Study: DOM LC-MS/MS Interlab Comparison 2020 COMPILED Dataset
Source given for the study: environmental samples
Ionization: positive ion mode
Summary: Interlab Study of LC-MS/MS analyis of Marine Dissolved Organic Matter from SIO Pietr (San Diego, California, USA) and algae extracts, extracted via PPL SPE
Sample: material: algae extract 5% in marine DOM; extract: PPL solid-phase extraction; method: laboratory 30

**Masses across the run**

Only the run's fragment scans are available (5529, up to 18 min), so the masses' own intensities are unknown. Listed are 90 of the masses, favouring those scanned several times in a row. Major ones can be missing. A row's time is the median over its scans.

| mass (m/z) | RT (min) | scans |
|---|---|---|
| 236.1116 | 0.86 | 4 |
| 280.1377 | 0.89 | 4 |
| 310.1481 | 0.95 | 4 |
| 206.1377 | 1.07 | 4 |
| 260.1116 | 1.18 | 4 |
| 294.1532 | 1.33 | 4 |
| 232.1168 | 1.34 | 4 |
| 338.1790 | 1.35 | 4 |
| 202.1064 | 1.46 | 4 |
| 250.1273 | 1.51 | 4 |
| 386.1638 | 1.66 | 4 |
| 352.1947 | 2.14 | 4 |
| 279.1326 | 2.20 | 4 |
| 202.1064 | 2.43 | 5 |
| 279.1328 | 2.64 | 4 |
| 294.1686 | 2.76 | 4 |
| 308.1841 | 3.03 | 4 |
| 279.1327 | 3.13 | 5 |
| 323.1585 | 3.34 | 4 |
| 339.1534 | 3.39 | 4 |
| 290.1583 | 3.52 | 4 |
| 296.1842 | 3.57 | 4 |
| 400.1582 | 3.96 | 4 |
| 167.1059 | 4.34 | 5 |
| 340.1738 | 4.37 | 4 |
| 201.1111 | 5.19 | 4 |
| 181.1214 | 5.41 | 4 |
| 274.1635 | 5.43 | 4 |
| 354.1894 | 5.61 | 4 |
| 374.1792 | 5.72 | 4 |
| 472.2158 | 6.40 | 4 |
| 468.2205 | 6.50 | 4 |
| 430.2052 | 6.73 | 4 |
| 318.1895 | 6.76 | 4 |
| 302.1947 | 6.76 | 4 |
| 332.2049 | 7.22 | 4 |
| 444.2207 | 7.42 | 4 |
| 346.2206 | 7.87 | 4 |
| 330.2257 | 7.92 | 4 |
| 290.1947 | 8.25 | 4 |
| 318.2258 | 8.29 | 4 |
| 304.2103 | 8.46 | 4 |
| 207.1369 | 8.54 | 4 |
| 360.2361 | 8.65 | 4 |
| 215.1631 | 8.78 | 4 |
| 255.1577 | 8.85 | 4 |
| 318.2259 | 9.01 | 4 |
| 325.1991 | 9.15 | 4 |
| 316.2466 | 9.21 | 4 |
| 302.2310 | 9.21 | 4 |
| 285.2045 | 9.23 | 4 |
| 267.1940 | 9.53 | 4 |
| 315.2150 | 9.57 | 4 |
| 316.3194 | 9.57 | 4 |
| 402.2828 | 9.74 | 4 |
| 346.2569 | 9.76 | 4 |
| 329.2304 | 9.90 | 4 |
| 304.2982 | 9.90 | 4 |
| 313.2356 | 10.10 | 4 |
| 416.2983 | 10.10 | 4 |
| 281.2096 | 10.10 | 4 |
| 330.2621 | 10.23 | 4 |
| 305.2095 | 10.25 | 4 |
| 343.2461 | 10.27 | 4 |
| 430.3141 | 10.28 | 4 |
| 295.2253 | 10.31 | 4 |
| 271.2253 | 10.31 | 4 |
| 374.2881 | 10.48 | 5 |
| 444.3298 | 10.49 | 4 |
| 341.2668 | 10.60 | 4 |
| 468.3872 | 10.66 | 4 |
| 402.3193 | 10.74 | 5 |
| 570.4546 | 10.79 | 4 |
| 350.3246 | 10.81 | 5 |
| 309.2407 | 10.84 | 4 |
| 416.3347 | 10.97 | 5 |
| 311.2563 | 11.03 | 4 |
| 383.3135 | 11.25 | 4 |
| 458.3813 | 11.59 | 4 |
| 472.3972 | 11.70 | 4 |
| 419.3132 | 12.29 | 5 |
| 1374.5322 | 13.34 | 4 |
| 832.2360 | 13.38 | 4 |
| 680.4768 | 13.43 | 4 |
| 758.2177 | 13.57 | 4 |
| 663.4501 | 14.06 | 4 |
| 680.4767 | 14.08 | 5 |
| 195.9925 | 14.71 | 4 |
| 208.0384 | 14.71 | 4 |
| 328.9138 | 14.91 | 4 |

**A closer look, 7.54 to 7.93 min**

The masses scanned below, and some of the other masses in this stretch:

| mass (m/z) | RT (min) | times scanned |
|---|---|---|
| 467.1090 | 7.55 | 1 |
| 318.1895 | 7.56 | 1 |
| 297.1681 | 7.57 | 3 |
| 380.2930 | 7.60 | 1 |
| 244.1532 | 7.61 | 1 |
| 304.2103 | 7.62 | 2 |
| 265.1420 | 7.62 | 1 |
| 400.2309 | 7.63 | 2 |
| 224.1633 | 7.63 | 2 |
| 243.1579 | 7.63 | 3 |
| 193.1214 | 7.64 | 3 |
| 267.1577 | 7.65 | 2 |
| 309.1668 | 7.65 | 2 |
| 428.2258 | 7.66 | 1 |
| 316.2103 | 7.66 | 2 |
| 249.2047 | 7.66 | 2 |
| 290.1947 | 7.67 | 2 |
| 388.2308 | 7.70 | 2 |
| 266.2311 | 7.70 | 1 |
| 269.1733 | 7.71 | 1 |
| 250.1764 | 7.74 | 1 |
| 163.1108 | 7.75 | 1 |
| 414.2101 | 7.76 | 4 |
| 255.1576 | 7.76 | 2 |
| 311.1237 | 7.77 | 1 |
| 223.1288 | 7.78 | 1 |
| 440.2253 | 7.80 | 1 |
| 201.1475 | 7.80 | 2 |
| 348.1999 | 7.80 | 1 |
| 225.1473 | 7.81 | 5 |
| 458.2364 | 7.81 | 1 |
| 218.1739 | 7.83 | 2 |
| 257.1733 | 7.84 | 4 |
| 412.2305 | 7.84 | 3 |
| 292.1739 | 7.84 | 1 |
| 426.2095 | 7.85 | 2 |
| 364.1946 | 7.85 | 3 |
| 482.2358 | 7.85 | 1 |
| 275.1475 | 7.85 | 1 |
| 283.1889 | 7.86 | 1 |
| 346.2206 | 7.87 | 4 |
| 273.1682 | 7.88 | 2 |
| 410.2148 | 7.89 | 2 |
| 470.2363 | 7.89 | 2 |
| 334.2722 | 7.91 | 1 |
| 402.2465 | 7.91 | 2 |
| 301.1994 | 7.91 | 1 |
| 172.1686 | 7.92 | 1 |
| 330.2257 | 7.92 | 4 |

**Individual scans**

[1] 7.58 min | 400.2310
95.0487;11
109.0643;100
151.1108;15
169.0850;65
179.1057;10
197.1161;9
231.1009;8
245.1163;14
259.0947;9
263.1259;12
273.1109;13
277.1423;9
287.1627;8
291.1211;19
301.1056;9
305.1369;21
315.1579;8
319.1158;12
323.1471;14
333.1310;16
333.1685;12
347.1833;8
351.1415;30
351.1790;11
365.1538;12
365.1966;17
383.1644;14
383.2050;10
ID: Likely formula C20H30O7 ([M+NH4]+, ion C20H34NO7+).
Peak formulas, by exact mass:
383.2050 C20H31O7+
351.1790 C19H27O6+
347.1833 C20H27O5+
333.1685 C19H25O5+
323.1471 C17H23O6+
315.1579 C19H23O4+
305.1369 C17H21O5+
287.1627 C18H23O3+
197.1161 C11H17O3+
179.1057 C11H15O2+
169.0850 C9H13O3+
151.1108 C10H15O+
109.0643 C7H9O+
95.0487 C6H7O+

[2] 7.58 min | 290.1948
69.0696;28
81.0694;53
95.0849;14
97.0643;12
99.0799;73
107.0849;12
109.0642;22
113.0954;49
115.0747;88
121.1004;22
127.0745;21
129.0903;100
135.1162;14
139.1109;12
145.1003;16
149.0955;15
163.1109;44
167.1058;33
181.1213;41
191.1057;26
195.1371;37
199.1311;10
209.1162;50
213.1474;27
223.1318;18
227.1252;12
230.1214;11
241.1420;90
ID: Ion formula C14H28NO5+; adduct and structure open.
Peak formulas, by exact mass:
241.1420 C13H21O4+
223.1318 C13H19O3+
213.1474 C12H21O3+
209.1162 C12H17O3+
199.1311 C11H19O3+
195.1371 C12H19O2+
191.1057 C12H15O2+
181.1213 C11H17O2+
163.1109 C11H15O+
149.0955 C10H13O+
145.1003 C11H13+
139.1109 C9H15O+
135.1162 C10H15+
129.0903 C7H13O2+
127.0745 C7H11O2+
121.1004 C9H13+
115.0747 C6H11O2+
113.0954 C7H13O+
109.0642 C7H9O+
107.0849 C8H11+
99.0799 C6H11O+
97.0643 C6H9O+
95.0849 C7H11+
81.0694 C6H9+
69.0696 C5H9+

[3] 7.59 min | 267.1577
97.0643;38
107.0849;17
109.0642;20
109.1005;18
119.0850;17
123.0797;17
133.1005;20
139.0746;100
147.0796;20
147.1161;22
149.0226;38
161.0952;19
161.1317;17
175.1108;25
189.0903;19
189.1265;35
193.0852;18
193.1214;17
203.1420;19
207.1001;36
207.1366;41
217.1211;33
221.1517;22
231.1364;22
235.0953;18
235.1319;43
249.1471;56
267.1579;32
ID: Ion formula C15H23O4+; adduct and structure open.
Peak formulas, by exact mass:
267.1579 C15H23O4+ (precursor)
249.1471 C15H21O3+
235.1319 C14H19O3+
231.1364 C15H19O2+
221.1517 C14H21O2+
217.1211 C14H17O2+
207.1366 C13H19O2+
207.1001 C12H15O3+
203.1420 C14H19O+
193.1214 C12H17O2+
193.0852 C11H13O3+
189.1265 C13H17O+
189.0903 C12H13O2+
175.1108 C12H15O+
161.1317 C12H17+
161.0952 C11H13O+
147.1161 C11H15+
147.0796 C10H11O+
139.0746 C8H11O2+
133.1005 C10H13+
123.0797 C8H11O+
119.0850 C9H11+
109.1005 C8H13+
109.0642 C7H9O+
107.0849 C8H11+
97.0643 C6H9O+

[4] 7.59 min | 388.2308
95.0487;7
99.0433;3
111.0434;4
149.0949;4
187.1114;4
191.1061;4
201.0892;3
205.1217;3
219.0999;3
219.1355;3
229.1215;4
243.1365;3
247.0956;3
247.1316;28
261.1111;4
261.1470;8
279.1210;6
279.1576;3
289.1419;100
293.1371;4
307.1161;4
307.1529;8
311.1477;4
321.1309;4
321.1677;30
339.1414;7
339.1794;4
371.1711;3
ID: Likely formula C19H30O7 ([M+NH4]+, ion C19H34NO7+).
Peak formulas, by exact mass:
321.1677 C18H25O5+
307.1529 C17H23O5+
289.1419 C17H21O4+
261.1470 C16H21O3+
187.1114 C13H15O+
149.0949 C10H13O+
111.0434 C6H7O2+
95.0487 C6H7O+

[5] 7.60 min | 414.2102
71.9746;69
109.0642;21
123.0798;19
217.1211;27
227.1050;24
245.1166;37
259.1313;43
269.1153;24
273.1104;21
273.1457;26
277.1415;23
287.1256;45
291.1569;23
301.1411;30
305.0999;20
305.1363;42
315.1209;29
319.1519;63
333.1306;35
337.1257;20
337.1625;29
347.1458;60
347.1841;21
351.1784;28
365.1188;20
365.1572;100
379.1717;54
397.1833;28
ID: Likely formula C20H28O8 ([M+NH4]+, ion C20H32NO8+).
Peak formulas, by exact mass:
397.1833 C20H29O8+
365.1572 C19H25O7+
351.1784 C19H27O6+
337.1625 C18H25O6+
337.1257 C17H21O7+
333.1306 C18H21O6+
319.1519 C18H23O5+
315.1209 C18H19O5+
305.1363 C17H21O5+
301.1411 C18H21O4+
291.1569 C17H23O4+
287.1256 C17H19O4+
277.1415 C16H21O4+
269.1153 C17H17O3+
227.1050 C15H15O2+
217.1211 C14H17O2+
123.0798 C8H11O+
109.0642 C7H9O+

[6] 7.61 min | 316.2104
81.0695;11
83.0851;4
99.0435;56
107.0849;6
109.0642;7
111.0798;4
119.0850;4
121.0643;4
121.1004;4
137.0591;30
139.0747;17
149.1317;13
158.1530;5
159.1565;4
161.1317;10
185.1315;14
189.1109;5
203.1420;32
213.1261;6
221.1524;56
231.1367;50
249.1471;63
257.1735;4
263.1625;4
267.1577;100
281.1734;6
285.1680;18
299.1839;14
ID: Ion formula C16H30NO5+; adduct and structure open.
Peak formulas, by exact mass:
299.1839 C16H27O5+
285.1680 C15H25O5+
281.1734 C16H25O4+
267.1577 C15H23O4+
257.1735 C14H25O4+
249.1471 C15H21O3+
231.1367 C15H19O2+
221.1524 C14H21O2+
213.1261 C15H17O+
203.1420 C14H19O+
189.1109 C9H17O4+
185.1315 C14H17+
161.1317 C12H17+
158.1530 C9H20NO+
149.1317 C11H17+
139.0747 C8H11O2+
137.0591 C8H9O2+
121.0643 C8H9O+
111.0798 C7H11O+
109.0642 C7H9O+
107.0849 C8H11+
99.0435 C5H7O2+
83.0851 C6H11+
81.0695 C6H9+

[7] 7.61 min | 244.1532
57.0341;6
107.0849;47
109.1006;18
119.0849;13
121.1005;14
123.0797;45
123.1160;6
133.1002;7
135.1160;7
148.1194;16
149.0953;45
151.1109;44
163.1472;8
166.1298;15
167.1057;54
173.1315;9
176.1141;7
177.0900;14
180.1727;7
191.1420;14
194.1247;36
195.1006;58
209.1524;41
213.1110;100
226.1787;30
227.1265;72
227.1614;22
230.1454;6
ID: Likely formula C12H18O4 ([M+NH4]+, ion C12H22NO4+).
Peak formulas, by exact mass:
227.1265 C12H19O4+
213.1110 C11H17O4+
195.1006 C11H15O3+
177.0900 C11H13O2+
167.1057 C10H15O2+
151.1109 C10H15O+
149.0953 C10H13O+
135.1160 C10H15+
133.1002 C10H13+
123.1160 C9H15+
123.0797 C8H11O+
121.1005 C9H13+
119.0849 C9H11+
109.1006 C8H13+
107.0849 C8H11+
57.0341 C3H5O+

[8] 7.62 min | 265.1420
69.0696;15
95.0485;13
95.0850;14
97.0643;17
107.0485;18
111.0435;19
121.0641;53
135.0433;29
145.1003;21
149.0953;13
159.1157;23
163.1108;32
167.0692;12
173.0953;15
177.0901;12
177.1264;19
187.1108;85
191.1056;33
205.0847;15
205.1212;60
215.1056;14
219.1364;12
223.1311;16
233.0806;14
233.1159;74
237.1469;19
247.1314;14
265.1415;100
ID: Ion formula C15H21O4+; adduct and structure open.
Peak formulas, by exact mass:
265.1415 C15H21O4+ (precursor)
247.1314 C15H19O3+
237.1469 C14H21O3+
233.1159 C14H17O3+
223.1311 C13H19O3+
219.1364 C14H19O2+
215.1056 C14H15O2+
205.1212 C13H17O2+
205.0847 C12H13O3+
191.1056 C12H15O2+
187.1108 C13H15O+
177.1264 C12H17O+
177.0901 C11H13O2+
173.0953 C12H13O+
167.0692 C9H11O3+
163.1108 C11H15O+
159.1157 C12H15+
149.0953 C10H13O+
145.1003 C11H13+
135.0433 C8H7O2+
121.0641 C8H9O+
111.0435 C6H7O2+
107.0485 C7H7O+
97.0643 C6H9O+
95.0850 C7H11+
95.0485 C6H7O+
69.0696 C5H9+

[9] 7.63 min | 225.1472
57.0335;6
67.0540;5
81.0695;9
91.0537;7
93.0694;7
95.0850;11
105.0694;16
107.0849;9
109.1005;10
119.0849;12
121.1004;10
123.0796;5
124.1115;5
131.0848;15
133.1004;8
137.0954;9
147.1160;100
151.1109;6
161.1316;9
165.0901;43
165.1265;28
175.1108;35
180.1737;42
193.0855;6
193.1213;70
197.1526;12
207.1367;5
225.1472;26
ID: Ion formula C13H21O3+; adduct and structure open.
Peak formulas, by exact mass:
225.1472 C13H21O3+ (precursor)
207.1367 C13H19O2+
197.1526 C12H21O2+
193.1213 C12H17O2+
175.1108 C12H15O+
165.1265 C11H17O+
165.0901 C10H13O2+
161.1316 C12H17+
151.1109 C10H15O+
147.1160 C11H15+
137.0954 C9H13O+
133.1004 C10H13+
131.0848 C10H11+
123.0796 C8H11O+
121.1004 C9H13+
119.0849 C9H11+
109.1005 C8H13+
107.0849 C8H11+
105.0694 C8H9+
95.0850 C7H11+
93.0694 C7H9+
91.0537 C7H7+
81.0695 C6H9+
67.0540 C5H7+
57.0335 C3H5O+

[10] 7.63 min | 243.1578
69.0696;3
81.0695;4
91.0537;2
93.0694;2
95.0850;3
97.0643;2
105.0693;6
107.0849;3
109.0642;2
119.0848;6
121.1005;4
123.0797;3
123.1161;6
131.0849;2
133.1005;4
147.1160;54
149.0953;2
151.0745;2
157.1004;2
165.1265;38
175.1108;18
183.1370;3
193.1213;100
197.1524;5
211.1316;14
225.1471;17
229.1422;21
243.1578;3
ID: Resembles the [M+H]+ spectrum of Methyl jasmonate (CCC=CCC1C(=O)CCC1CC(=O)OC, m/z 225.1485); the precursor differs by +H2O. That gives C13H23O4+. Treat the relationship as a lead only.
Peak formulas, by exact mass:
243.1578 C13H23O4+ (precursor)
225.1471 C13H21O3+
211.1316 C12H19O3+
193.1213 C12H17O2+
183.1370 C11H19O2+
175.1108 C12H15O+
165.1265 C11H17O+
149.0953 C10H13O+
147.1160 C11H15+
133.1005 C10H13+
131.0849 C10H11+
123.1161 C9H15+
123.0797 C8H11O+
121.1005 C9H13+
119.0848 C9H11+
109.0642 C7H9O+
107.0849 C8H11+
105.0693 C8H9+
97.0643 C6H9O+
95.0850 C7H11+
93.0694 C7H9+
91.0537 C7H7+
81.0695 C6H9+
69.0696 C5H9+

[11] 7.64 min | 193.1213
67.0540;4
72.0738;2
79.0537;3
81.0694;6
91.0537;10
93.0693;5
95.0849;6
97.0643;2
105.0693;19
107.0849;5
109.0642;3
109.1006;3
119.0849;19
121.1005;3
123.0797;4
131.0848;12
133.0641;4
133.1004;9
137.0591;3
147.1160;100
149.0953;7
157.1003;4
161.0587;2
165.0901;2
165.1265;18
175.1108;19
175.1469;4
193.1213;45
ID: Ion formula C12H17O2+; adduct and structure open.
Peak formulas, by exact mass:
193.1213 C12H17O2+ (precursor)
175.1108 C12H15O+
165.1265 C11H17O+
149.0953 C10H13O+
147.1160 C11H15+
133.1004 C10H13+
131.0848 C10H11+
123.0797 C8H11O+
119.0849 C9H11+
107.0849 C8H11+
105.0693 C8H9+
95.0849 C7H11+
93.0693 C7H9+
91.0537 C7H7+
81.0694 C6H9+
67.0540 C5H7+

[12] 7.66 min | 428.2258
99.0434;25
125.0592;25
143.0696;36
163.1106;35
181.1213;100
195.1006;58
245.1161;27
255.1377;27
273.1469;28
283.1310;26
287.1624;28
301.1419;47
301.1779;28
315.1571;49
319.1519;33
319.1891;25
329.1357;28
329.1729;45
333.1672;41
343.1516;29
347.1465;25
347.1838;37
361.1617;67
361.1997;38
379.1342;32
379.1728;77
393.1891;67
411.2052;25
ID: Likely formula C21H30O8 ([M+NH4]+, ion C21H34NO8+).
Peak formulas, by exact mass:
393.1891 C21H29O7+
379.1728 C20H27O7+
361.1617 C20H25O6+
347.1838 C20H27O5+
347.1465 C19H23O6+
343.1516 C20H23O5+
333.1672 C19H25O5+
329.1729 C20H25O4+
329.1357 C19H21O5+
319.1891 C19H27O4+
319.1519 C18H23O5+
315.1571 C19H23O4+
301.1779 C19H25O3+
301.1419 C18H21O4+
287.1624 C18H23O3+
283.1310 C18H19O3+
195.1006 C11H15O3+
181.1213 C11H17O2+
163.1106 C11H15O+
143.0696 C7H11O3+
125.0592 C7H9O2+
99.0434 C5H7O2+

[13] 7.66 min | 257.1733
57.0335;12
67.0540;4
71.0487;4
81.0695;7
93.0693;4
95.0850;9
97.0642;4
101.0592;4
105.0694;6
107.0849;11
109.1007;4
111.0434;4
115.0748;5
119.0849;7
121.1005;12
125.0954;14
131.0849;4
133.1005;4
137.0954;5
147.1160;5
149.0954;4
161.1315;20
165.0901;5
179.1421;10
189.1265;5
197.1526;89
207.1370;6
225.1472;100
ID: Likely formula C14H24O4 ([M+H]+, ion C14H25O4+).
Peak formulas, by exact mass:
225.1472 C13H21O3+
207.1370 C13H19O2+
197.1526 C12H21O2+
189.1265 C13H17O+
179.1421 C12H19O+
161.1315 C12H17+
147.1160 C11H15+
137.0954 C9H13O+
133.1005 C10H13+
131.0849 C10H11+
125.0954 C8H13O+
121.1005 C9H13+
119.0849 C9H11+
115.0748 C6H11O2+
107.0849 C8H11+
105.0694 C8H9+
101.0592 C5H9O2+
97.0642 C6H9O+
95.0850 C7H11+
93.0693 C7H9+
81.0695 C6H9+
57.0335 C3H5O+

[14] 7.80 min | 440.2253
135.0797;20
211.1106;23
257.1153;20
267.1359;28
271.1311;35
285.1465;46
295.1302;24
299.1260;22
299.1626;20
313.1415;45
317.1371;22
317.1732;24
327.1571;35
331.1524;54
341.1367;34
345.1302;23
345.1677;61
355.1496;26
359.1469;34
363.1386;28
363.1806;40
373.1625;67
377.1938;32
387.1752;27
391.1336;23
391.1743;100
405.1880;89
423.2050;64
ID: Likely formula C22H30O8 ([M+NH4]+, ion C22H34NO8+).
Peak formulas, by exact mass:
405.1880 C22H29O7+
377.1938 C21H29O6+
373.1625 C21H25O6+
359.1469 C20H23O6+
345.1677 C20H25O5+
341.1367 C20H21O5+
331.1524 C19H23O5+
327.1571 C20H23O4+
317.1732 C19H25O4+
313.1415 C19H21O4+
299.1626 C19H23O3+
211.1106 C15H15O+
135.0797 C9H11O+

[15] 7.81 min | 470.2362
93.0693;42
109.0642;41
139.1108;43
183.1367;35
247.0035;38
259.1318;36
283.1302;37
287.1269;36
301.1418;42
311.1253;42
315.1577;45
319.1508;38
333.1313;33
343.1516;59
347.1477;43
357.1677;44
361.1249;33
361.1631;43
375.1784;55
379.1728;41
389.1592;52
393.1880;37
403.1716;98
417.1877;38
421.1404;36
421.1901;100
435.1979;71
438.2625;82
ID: Best ion formula, uncertain: C23H36NO9+.
Peak formulas, by exact mass:
435.1979 C23H31O8+
417.1877 C23H29O7+
393.1880 C21H29O7+
379.1728 C20H27O7+
375.1784 C21H27O6+
361.1631 C20H25O6+
357.1677 C21H25O5+
343.1516 C20H23O5+
259.1318 C16H19O3+
183.1367 C11H19O2+
139.1108 C9H15O+
109.0642 C7H9O+
93.0693 C7H9+

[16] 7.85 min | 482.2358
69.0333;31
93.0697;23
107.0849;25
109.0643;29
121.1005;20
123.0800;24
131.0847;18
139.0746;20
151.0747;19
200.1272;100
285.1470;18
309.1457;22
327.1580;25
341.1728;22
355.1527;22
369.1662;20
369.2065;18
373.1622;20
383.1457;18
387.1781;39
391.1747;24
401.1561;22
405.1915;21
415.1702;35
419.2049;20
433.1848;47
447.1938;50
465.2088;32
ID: Best ion formula, uncertain: C24H36NO9+. The call may need more than this one scan.
Peak formulas, by exact mass:
465.2088 C24H33O9+
419.2049 C23H31O7+
391.1747 C24H25NO4+•
387.1781 C22H27O6+
383.1457 C22H23O6+
373.1622 C21H25O6+
355.1527 C21H23O5+
341.1728 C21H25O4+
285.1470 C18H21O3+
200.1272 C10H18NO3+
151.0747 C9H11O2+
139.0746 C8H11O2+
131.0847 C10H11+
123.0800 C8H11O+
121.1005 C9H13+
109.0643 C7H9O+
107.0849 C8H11+
93.0697 C7H9+
69.0333 C4H5O+

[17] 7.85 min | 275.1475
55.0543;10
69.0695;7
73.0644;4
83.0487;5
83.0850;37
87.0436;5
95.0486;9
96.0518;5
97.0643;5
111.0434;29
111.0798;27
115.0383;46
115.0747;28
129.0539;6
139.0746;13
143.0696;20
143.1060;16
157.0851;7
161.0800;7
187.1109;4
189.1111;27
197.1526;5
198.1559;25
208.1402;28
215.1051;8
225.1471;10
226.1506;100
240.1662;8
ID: Ion formula C13H23O6+; adduct and structure open. This ion alone may not settle the call.
Peak formulas, by exact mass:
197.1526 C12H21O2+
189.1111 C9H17O4+
161.0800 C7H13O4+
157.0851 C8H13O3+
143.1060 C8H15O2+
143.0696 C7H11O3+
139.0746 C8H11O2+
129.0539 C6H9O3+
115.0747 C6H11O2+
115.0383 C5H7O3+
111.0798 C7H11O+
111.0434 C6H7O2+
97.0643 C6H9O+
95.0486 C6H7O+
87.0436 C4H7O2+
83.0850 C6H11+
83.0487 C5H7O+
69.0695 C5H9+
55.0543 C4H7+

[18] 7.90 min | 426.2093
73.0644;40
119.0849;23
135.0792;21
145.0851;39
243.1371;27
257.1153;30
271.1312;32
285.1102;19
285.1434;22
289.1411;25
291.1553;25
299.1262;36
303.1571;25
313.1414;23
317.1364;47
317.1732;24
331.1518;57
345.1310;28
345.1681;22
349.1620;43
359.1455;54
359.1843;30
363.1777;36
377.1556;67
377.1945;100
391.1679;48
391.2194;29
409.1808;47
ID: Likely formula C21H28O8 ([M+NH4]+, ion C21H32NO8+).
Peak formulas, by exact mass:
363.1777 C20H27O6+
349.1620 C19H25O6+
345.1681 C20H25O5+
345.1310 C19H21O6+
331.1518 C19H23O5+
317.1732 C19H25O4+
317.1364 C18H21O5+
313.1414 C19H21O4+
303.1571 C18H23O4+
299.1262 C18H19O4+
289.1411 C17H21O4+
243.1371 C16H19O2+
145.0851 C7H13O3+
135.0792 C9H11O+
119.0849 C9H11+
73.0644 C4H9O+

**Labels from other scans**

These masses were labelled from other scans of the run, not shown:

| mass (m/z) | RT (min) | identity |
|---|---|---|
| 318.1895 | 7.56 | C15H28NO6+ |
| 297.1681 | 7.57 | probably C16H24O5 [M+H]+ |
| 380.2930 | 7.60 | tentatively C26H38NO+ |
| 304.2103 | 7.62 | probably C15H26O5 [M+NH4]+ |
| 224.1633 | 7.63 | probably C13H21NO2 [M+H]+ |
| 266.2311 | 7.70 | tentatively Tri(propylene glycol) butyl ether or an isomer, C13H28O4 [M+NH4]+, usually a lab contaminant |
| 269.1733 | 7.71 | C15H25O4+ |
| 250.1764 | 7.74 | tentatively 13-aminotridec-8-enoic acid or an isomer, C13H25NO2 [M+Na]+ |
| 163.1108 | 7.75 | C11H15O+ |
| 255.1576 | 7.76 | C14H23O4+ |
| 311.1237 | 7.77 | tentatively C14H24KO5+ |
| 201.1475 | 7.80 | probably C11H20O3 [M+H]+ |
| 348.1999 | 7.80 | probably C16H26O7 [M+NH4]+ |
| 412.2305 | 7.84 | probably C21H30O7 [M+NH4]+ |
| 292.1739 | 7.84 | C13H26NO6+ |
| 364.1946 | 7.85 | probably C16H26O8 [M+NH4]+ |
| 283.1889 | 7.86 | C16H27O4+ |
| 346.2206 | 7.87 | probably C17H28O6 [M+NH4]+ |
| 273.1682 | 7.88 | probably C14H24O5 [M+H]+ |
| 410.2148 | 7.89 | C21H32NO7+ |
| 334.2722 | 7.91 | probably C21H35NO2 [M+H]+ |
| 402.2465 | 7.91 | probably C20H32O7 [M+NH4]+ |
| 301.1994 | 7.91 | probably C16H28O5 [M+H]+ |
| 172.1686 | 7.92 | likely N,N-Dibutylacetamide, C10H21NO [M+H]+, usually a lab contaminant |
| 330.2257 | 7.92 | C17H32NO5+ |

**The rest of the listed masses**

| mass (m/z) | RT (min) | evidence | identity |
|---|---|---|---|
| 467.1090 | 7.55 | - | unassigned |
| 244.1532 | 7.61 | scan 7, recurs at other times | probably C12H18O4 [M+NH4]+ (perhaps background, or a peak's tail) |
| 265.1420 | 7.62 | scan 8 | C15H21O4+ |
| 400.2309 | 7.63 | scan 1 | probably C20H30O7 [M+NH4]+ |
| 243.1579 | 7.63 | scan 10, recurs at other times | C13H23O4+ (perhaps background, or a peak's tail) |
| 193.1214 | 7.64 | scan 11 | C12H17O2+ |
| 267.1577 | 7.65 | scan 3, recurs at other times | C15H23O4+ (perhaps background, or a peak's tail) |
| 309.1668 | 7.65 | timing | probably [M+Na]+ of the molecule that gives 304.2103 (C15H26O5) |
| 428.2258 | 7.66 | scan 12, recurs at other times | probably C21H30O8 [M+NH4]+ (perhaps background, or a peak's tail) |
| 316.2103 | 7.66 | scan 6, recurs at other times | C16H30NO5+ (perhaps background, or a peak's tail) |
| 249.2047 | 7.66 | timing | probably [M+H]+ of the molecule that gives 266.2311 (tentatively Tri(propylene glycol) butyl ether or an isomer), usually a lab contaminant |
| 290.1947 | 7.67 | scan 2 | C14H28NO5+ |
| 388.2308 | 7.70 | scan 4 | probably C19H30O7 [M+NH4]+ |
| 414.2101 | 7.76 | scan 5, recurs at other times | probably C20H28O8 [M+NH4]+ (perhaps background, or a peak's tail) |
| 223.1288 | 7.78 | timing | probably [M+Na]+ of the molecule that gives 201.1475 (C11H20O3) |
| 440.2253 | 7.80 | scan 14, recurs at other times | probably C22H30O8 [M+NH4]+ (perhaps background, or a peak's tail) |
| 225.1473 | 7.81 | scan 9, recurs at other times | C13H21O3+ (perhaps background, or a peak's tail) |
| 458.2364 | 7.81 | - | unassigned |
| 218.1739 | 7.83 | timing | probably [M+NH4]+ of the molecule that gives 201.1475 (C11H20O3) |
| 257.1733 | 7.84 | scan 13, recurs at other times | probably C14H24O4 [M+H]+ (perhaps background, or a peak's tail) |
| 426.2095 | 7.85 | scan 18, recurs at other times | probably C21H28O8 [M+NH4]+ (perhaps background, or a peak's tail) |
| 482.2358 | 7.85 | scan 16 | tentatively C24H36NO9+ |
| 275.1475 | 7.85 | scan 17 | probably C13H23O6+ |
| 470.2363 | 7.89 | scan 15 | tentatively C23H36NO9+ |

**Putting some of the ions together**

- At 7.62 min, 2 masses probably come from one molecule, C15H26O5: 304.2103 [M+NH4]+ and 309.1668 [M+Na]+.
- At 7.70 min, 2 masses probably come from one molecule, tentatively Tri(propylene glycol) butyl ether or an isomer (C13H28O4), usually a lab contaminant: 266.2311 [M+NH4]+ and 249.2047 [M+H]+.
- At 7.80 min, 3 masses probably come from one molecule, C11H20O3: 201.1475 [M+H]+, 223.1288 [M+Na]+ and 218.1739 [M+NH4]+.